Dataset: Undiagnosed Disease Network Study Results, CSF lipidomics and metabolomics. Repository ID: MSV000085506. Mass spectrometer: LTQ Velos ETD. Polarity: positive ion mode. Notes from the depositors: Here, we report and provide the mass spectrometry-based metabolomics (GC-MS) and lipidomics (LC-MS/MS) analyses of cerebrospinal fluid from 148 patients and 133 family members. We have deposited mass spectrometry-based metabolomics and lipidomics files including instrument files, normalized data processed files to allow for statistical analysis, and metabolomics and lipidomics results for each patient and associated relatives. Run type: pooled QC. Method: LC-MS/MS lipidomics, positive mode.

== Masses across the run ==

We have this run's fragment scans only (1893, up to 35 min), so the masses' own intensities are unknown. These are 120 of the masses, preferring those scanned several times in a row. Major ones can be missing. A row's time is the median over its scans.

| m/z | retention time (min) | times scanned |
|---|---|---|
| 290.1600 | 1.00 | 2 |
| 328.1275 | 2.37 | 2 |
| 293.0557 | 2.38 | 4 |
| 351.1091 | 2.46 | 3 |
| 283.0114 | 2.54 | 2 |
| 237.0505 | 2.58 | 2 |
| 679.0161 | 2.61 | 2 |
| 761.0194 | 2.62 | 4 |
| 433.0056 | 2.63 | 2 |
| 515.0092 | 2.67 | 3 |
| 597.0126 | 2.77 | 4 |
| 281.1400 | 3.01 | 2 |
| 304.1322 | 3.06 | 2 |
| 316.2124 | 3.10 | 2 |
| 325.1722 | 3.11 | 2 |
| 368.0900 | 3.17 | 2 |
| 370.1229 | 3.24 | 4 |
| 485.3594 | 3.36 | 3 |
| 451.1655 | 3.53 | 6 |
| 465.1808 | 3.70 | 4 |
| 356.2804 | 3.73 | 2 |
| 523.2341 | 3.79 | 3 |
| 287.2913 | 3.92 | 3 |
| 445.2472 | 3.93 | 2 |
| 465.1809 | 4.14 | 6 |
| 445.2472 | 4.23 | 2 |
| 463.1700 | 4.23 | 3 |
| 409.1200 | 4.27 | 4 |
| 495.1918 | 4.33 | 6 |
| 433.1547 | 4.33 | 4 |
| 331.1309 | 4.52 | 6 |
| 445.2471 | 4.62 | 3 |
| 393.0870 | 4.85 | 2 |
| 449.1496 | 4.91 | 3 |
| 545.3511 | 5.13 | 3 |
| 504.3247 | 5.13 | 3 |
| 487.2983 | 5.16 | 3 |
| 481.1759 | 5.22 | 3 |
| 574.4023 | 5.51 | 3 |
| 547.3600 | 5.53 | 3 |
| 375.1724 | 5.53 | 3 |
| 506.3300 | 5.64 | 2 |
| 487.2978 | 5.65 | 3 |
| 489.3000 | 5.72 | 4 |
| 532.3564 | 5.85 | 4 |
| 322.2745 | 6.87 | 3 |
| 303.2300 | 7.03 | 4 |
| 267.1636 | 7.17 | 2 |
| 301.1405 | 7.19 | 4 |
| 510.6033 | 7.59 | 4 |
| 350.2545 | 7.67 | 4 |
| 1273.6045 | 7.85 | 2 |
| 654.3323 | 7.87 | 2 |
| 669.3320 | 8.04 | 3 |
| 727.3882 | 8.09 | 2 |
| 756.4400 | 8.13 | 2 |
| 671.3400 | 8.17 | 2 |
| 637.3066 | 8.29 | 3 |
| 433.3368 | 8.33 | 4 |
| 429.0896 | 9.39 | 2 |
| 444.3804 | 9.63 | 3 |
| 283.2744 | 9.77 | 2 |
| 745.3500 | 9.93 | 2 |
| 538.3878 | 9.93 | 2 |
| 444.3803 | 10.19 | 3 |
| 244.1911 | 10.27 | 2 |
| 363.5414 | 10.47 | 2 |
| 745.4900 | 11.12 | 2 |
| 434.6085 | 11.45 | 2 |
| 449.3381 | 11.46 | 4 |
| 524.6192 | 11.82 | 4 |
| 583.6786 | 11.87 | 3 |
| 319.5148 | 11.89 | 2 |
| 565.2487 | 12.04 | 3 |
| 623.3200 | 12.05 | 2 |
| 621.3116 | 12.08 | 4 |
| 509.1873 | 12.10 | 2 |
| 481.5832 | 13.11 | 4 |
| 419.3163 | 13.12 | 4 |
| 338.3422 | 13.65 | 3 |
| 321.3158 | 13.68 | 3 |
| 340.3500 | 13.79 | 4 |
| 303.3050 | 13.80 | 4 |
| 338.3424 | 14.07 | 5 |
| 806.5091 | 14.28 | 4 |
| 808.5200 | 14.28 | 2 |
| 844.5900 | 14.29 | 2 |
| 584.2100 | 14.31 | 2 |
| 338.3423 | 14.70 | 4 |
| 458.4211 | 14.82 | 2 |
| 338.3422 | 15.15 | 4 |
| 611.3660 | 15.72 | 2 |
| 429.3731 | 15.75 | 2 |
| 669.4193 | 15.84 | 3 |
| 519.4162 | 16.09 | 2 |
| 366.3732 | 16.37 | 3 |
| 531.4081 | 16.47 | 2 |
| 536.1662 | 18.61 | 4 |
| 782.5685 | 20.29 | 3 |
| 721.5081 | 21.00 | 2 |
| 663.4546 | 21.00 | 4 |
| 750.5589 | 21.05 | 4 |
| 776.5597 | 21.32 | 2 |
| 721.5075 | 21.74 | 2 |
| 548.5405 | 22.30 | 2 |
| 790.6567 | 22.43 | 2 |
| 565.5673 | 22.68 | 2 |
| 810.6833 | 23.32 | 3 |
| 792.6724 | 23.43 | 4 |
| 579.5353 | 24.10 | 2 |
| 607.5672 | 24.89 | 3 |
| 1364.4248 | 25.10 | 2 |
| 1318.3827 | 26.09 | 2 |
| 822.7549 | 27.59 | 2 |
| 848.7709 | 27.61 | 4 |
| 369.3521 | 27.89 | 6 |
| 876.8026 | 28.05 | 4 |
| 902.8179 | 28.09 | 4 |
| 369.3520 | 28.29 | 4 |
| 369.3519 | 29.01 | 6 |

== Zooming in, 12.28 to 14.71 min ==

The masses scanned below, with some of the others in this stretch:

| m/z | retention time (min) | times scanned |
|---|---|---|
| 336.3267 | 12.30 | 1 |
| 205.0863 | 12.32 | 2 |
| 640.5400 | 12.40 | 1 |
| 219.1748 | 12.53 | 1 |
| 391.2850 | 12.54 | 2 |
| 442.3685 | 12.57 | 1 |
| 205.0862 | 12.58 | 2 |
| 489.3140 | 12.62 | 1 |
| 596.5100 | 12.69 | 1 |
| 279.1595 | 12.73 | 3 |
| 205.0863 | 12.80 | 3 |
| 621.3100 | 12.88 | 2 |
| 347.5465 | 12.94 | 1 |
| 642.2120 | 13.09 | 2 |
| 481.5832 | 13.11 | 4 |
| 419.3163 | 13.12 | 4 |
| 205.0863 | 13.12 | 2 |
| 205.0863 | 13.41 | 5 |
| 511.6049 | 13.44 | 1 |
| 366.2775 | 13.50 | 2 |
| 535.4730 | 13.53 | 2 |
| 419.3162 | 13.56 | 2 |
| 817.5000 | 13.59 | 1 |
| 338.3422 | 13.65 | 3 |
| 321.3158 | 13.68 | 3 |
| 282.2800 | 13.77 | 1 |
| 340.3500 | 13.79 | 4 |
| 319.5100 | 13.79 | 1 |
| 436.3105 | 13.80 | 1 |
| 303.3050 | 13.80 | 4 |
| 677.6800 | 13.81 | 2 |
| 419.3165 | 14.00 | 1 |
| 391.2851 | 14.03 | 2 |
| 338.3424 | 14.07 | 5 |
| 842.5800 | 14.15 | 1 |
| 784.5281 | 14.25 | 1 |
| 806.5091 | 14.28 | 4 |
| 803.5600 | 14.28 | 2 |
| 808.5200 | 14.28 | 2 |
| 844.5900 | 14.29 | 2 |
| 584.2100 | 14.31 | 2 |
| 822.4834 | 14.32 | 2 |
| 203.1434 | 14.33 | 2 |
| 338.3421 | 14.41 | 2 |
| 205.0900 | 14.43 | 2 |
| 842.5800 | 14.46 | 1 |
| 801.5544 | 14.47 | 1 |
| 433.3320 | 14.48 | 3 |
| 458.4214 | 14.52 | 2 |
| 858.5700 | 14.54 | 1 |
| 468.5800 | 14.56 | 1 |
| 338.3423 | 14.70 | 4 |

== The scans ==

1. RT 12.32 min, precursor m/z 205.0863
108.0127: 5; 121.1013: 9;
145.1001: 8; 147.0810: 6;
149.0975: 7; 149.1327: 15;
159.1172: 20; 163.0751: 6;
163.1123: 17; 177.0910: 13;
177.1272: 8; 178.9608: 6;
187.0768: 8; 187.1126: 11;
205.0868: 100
Ion formula probably C12H13O3+. A better scan would help confirm this.

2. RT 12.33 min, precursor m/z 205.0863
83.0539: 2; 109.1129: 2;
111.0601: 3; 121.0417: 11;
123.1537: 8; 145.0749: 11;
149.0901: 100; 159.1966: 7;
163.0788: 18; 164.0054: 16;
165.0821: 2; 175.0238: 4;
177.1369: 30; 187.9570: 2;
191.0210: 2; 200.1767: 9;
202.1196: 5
Ion formula probably C12H13O3+. A better scan would help confirm this. Much of the strong signal is not assigned to this ion.

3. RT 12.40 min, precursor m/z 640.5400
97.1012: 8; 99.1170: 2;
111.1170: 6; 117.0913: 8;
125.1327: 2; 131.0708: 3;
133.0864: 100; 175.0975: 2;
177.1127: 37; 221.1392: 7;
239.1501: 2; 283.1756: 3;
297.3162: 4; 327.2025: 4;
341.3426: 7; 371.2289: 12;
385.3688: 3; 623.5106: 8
[M+NH4]+ of C34H70O9; a weak lead is CCCCCCCCCCCCCCCCCCOCCOCCOCCOCCOCCOCCOCCOCCO or something close to it. (p = 0.51).
Peak formulas, by exact mass: 623.5106: C34H71O9+ (loss of NH3); 371.2289: C16H35O9+; 341.3426: C22H45O2+; 327.2025: C14H31O8+; 117.0913: C6H13O2+; 111.1170: C8H15+; 97.1012: C7H13+

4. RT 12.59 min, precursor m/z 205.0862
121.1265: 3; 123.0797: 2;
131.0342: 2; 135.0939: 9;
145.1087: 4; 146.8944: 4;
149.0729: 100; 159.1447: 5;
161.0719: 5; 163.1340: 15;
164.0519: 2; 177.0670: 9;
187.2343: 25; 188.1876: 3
Ion formula probably C12H13O3+. A better scan would help confirm this. Much of the strong signal is not assigned to this ion.

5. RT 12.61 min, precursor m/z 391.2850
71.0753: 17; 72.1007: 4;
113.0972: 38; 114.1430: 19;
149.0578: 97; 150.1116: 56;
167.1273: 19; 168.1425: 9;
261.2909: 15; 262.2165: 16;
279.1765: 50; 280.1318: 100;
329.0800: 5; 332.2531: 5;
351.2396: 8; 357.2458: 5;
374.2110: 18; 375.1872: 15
Ion formula probably C24H39O4+. Much of the strong signal is not assigned to this ion.

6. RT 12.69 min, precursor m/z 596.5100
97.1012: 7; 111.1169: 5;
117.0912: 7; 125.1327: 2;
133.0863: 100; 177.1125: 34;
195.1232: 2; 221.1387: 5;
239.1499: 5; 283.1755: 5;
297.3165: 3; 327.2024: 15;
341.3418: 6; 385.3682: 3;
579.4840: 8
[M+NH4]+ of C32H66O8; a weak lead is CCCCCCCCCCCCCCCCCCOCCOCCOCCOCCOCCOCCOCCO or something close to it. (p = 0.67). Class: Organooxygen compounds.
Peak formulas, by exact mass: 579.4840: C32H67O8+ (loss of NH3); 327.2024: C14H31O8+; 283.1755: C12H27O7+; 239.1499: C10H23O6+; 117.0912: C6H13O2+; 111.1169: C8H15+; 97.1012: C7H13+

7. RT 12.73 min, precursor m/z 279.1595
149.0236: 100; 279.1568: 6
C16H23O4+; most likely C16H22O4 as [M+H]+. No structure assigned. (p = 0.85). Class: Benzene and substituted derivatives.
Peak formulas, by exact mass: 279.1568: C16H23O4+ (precursor); 149.0236: C8H5O3+

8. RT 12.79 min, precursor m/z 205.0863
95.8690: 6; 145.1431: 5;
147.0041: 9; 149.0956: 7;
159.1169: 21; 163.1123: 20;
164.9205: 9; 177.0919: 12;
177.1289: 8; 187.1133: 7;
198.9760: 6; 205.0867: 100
Ion formula probably C12H13O3+. A better scan would help confirm this.

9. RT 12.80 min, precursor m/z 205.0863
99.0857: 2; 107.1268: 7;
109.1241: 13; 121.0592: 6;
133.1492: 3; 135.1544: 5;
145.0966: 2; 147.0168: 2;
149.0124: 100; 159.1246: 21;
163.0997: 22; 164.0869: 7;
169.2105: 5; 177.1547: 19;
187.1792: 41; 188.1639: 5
Ion formula probably C12H13O3+. A better scan would help confirm this. Much of the strong signal is not assigned to this ion.

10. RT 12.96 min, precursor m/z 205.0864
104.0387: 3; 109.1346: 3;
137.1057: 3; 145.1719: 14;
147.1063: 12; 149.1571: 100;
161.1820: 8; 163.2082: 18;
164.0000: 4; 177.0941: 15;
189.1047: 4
Ion formula probably C12H13O3+. A better scan would help confirm this. Much of the strong signal is not assigned to this ion.

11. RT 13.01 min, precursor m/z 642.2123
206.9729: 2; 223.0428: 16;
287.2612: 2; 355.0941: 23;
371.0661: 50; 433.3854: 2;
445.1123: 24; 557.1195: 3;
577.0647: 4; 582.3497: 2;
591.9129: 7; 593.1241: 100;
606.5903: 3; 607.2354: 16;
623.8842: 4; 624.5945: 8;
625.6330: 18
Likely siloxane background ion. A better scan would help confirm this. (p = 0.93)

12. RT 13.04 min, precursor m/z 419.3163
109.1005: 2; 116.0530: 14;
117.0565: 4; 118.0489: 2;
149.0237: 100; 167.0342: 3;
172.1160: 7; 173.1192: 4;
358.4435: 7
C26H43O4+; most likely C26H42O4 as [M+H]+. No structure assigned. (p = 0.85). Class: Benzene and substituted derivatives.
Chance of each structure for C26H42O4 [M+H]+: 0.17 Diisononyl phthalate, CC(C)CCCCCCOC(=O)c1ccccc1C(=O)OCCCCCCC(C)C; 0.06 Octyl decyl phthalate, CCCCCCCCCCOC(=O)c1ccccc1C(=O)OCCCCCCCC; 0.06 Dinonyl phthalate, CCCCCCCCCOC(=O)c1ccccc1C(=O)OCCCCCCCCC; 0.04 bis(2-ethylheptyl) benzene-1,2-dicarboxylate, CCCCCC(CC)COC(=O)c1ccccc1C(=O)OCC(CC)CCCCC; 0.03 1-O-heptyl 2-O-(9-methyldecyl) benzene-1,2-dicarboxylate, CCCCCCCOC(=O)c1ccccc1C(=O)OCCCCCCCCC(C)C; 0.64 not listed
Peak formulas, by exact mass: 149.0237: C8H5O3+

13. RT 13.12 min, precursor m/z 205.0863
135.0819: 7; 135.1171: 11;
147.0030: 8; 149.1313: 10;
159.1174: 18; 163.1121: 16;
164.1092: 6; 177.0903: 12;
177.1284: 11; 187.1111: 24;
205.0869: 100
Ion formula probably C12H13O3+. A better scan would help confirm this.

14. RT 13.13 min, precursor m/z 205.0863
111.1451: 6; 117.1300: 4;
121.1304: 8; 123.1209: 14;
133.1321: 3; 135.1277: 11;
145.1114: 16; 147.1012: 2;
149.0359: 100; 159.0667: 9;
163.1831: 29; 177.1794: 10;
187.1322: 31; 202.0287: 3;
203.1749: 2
Ion formula probably C12H13O3+. A better scan would help confirm this. Much of the strong signal is not assigned to this ion.

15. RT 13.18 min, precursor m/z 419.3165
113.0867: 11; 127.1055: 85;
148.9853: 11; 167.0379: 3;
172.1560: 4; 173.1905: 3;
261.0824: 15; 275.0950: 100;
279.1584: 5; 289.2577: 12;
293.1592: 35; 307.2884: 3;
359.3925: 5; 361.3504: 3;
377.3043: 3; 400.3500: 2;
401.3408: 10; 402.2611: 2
Ion formula probably C26H43O4+. A better scan would help confirm this. Much of the strong signal is not assigned to this ion.

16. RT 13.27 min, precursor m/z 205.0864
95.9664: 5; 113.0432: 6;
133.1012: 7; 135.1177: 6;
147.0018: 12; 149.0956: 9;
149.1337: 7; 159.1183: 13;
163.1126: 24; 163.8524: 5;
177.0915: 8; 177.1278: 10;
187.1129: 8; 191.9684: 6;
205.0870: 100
Ion formula probably C12H13O3+. A better scan would help confirm this.

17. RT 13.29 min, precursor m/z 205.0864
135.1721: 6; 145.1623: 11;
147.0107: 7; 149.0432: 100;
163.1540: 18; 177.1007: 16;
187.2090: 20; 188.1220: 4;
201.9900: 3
Ion formula probably C12H13O3+. A better scan would help confirm this. Much of the strong signal is not assigned to this ion.

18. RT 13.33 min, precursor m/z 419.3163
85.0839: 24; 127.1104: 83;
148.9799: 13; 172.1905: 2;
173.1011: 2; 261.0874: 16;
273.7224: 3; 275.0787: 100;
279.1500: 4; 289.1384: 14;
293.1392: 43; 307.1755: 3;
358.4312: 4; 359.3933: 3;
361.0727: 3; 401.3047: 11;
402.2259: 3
Ion formula C26H43O4+; adduct and structure open. A better scan would help confirm this. Much of the strong signal is not assigned to this ion.

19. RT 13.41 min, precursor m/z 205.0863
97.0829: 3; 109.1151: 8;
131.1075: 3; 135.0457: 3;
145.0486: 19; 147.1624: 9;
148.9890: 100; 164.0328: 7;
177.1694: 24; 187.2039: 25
Ion formula probably C12H13O3+. A better scan would help confirm this. Much of the strong signal is not assigned to this ion.

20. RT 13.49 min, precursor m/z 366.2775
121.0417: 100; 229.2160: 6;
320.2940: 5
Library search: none. Formula candidates: C18H41NO4P+, score 0.45.

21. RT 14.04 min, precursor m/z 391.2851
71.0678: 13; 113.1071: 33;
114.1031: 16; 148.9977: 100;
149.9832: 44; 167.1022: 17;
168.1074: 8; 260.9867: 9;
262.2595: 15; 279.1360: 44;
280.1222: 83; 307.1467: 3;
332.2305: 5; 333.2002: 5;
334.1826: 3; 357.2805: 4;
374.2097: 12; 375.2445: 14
Ion formula probably C24H39O4+. A better scan would help confirm this. Much of the strong signal is not assigned to this ion.

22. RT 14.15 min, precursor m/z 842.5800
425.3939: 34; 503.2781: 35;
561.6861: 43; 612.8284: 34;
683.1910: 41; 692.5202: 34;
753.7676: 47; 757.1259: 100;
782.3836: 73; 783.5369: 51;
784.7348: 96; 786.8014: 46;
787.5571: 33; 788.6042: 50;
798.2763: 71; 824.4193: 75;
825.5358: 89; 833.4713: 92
Ion formula probably C50H76N5O6+. Another ion of the same compound would help confirm this.

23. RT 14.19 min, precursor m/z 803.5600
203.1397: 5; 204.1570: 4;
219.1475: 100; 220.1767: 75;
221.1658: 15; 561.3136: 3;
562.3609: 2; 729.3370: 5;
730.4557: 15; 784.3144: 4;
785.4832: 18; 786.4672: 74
Ion formula probably C48H73N4O6+. What was isolated is the M+2 isotope of that ion.

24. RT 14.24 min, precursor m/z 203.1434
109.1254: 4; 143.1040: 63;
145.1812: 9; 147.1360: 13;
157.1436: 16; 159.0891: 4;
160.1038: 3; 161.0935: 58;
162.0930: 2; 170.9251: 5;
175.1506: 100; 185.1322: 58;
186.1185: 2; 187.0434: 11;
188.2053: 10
Ion formula probably C14H19O+.

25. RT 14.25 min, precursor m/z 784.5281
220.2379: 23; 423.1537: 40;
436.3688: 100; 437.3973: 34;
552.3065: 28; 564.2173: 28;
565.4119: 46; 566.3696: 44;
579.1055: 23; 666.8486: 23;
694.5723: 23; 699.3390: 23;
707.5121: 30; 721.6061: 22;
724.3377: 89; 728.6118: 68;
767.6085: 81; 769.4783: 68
Ion formula probably C48H70N3O6+. Another ion of the same compound would help confirm this.

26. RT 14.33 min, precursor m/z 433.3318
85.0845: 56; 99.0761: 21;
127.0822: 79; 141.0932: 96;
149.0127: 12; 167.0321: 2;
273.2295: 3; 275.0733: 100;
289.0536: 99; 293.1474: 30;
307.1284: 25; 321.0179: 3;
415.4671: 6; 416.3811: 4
Ion formula probably C27H45O4+. A better scan would help confirm this. Much of the strong signal is not assigned to this ion.

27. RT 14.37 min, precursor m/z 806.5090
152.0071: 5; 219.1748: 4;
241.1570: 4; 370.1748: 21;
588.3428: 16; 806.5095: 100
[M+Na]+ of C48H69N3O6; a weak lead is CC(C)Cc1cc(Cn2c(=O)n(Cc3cc(CC(C)C)c(O)c(C(C)(C)C)c3)c(=O)n(Cc3cc(CC(C)C)c(O)c(C(C)(C)C)c3)c2=O)cc(C(C)(C)C)c1O or something close to it. (p = 0.51). Class: Benzene and substituted derivatives.
Peak formulas, by exact mass: 806.5095: C48H69N3NaO6+ (precursor); 370.1748: C18H25N3NaO4+; 241.1570: C15H22NaO+; 219.1748: C15H23O+; 152.0071: C3H3N3NaO3+

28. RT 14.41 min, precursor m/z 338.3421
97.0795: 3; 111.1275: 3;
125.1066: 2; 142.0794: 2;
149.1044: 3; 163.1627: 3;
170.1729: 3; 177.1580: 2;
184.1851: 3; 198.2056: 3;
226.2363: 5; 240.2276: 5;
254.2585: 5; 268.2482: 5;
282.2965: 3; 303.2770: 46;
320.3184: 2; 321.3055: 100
Ion formula probably C22H44NO+. A better scan would help confirm this.

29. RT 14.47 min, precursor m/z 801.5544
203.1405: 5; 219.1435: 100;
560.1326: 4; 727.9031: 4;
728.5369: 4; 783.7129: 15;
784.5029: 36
Ion formula probably C48H73N4O6+. A better scan would help confirm this.

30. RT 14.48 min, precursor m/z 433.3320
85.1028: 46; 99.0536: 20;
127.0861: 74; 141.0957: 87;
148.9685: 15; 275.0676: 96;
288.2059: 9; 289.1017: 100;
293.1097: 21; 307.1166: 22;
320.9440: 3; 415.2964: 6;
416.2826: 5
Ion formula probably C27H45O4+. A better scan would help confirm this. Much of the strong signal is not assigned to this ion.

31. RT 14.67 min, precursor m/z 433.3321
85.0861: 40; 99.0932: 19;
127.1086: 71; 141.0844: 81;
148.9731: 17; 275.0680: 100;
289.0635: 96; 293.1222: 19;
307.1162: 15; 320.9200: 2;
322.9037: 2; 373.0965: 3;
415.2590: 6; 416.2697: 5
Ion formula C27H45O4+; adduct and structure open. A better scan would help confirm this. Much of the strong signal is not assigned to this ion.

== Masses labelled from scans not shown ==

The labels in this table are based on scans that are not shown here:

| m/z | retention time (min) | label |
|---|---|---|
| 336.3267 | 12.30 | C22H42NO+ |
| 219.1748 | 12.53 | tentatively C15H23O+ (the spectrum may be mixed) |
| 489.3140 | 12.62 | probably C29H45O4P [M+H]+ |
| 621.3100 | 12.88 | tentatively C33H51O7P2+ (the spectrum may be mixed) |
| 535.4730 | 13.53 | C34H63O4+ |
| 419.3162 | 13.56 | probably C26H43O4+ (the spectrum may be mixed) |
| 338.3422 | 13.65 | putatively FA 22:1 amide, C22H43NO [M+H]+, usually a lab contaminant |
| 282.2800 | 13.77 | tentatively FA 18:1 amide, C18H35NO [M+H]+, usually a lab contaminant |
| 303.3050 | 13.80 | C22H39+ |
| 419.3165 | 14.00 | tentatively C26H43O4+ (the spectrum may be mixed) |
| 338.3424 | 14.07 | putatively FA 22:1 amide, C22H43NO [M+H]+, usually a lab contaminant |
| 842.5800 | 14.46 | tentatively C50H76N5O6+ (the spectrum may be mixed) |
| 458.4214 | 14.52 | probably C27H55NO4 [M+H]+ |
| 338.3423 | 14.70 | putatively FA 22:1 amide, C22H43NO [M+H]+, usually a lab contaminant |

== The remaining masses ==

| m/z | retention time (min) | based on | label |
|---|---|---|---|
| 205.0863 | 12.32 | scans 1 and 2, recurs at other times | tentatively C12H13O3+ (perhaps background, or a peak's tail) |
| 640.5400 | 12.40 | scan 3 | tentatively CCCCCCCCCCCCCCCCCCOCCOCCOCCOCCOCCOCCOCCOCCO or an isomer, C34H70O9 [M+NH4]+, usually a lab contaminant |
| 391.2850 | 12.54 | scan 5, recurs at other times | tentatively C24H39O4+ (the spectrum may be mixed) (perhaps background, or a peak's tail) |
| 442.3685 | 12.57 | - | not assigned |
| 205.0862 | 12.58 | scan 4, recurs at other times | tentatively C12H13O3+ (the spectrum may be mixed) (perhaps background, or a peak's tail) |
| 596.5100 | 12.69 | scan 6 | tentatively CCCCCCCCCCCCCCCCCCOCCOCCOCCOCCOCCOCCOCCO or an isomer, C32H66O8 [M+NH4]+, usually a lab contaminant |
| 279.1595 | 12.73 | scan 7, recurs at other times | probably C16H22O4 [M+H]+ (perhaps background, or a peak's tail) |
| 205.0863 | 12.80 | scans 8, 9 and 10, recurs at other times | tentatively C12H13O3+ (perhaps background, or a peak's tail) |
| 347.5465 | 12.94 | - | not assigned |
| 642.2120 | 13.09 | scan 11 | probably a siloxane background ion |
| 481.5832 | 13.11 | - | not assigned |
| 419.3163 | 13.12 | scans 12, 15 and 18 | probably C26H42O4 [M+H]+ |
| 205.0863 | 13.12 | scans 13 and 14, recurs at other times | tentatively C12H13O3+ (perhaps background, or a peak's tail) |
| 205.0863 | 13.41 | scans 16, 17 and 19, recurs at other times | tentatively C12H13O3+ (perhaps background, or a peak's tail) |
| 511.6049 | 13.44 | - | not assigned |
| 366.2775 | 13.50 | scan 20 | not assigned |
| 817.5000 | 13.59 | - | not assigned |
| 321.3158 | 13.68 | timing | probably [M+H-NH3]+ of the molecule that gives 338.3422 (putatively FA 22:1 amide), usually a lab contaminant |
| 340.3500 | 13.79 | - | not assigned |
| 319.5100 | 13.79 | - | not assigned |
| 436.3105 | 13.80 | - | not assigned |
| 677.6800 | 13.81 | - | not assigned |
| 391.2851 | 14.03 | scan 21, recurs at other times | tentatively C24H39O4+ (the spectrum may be mixed) (perhaps background, or a peak's tail) |
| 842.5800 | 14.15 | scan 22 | tentatively C50H76N5O6+ |
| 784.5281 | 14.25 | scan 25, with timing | probably [M+H]+ of the molecule that gives 806.5091 (C48H69N3O6), usually a lab contaminant |
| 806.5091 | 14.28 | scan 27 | tentatively CC(C)Cc1cc(Cn2c(=O)n(Cc3cc(CC(C)C)c(O)c(C(C)(C)C)c3)c(=O)n(Cc3cc(CC(C)C)c(O)c(C(C)(C)C)c3)c2=O)cc(C(C)(C)C)c1O or an isomer, C48H69N3O6 [M+Na]+, usually a lab contaminant |
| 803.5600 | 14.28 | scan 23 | perhaps an isotope peak of C48H73N4O6+ |
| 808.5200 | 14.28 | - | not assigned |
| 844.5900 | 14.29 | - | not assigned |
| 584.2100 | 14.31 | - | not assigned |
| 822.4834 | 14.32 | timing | probably [M+K]+ of the molecule that gives 806.5091 (C48H69N3O6), usually a lab contaminant |
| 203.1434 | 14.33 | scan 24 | tentatively C14H19O+ |
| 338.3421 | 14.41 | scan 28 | tentatively C22H44NO+ |
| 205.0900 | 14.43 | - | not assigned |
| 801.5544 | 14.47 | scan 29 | tentatively C48H73N4O6+ |
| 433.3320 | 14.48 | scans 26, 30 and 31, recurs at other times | tentatively C27H45O4+ (the spectrum may be mixed) (perhaps background, or a peak's tail) |
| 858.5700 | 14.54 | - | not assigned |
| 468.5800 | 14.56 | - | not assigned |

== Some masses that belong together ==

- At 13.65 min, 2 masses probably come from one molecule, putatively FA 22:1 amide (C22H43NO), usually a lab contaminant: 338.3422 [M+H]+ and 321.3158 [M+H-NH3]+.
- At 14.28 min, 3 masses probably come from one molecule, tentatively CC(C)Cc1cc(Cn2c(=O)n(Cc3cc(CC(C)C)c(O)c(C(C)(C)C)c3)c(=O)n(Cc3cc(CC(C)C)c(O)c(C(C)(C)C)c3)c2=O)cc(C(C)(C)C)c1O or an isomer (C48H69N3O6), usually a lab contaminant: 806.5091 [M+Na]+, 784.5281 [M+H]+ and 822.4834 [M+K]+.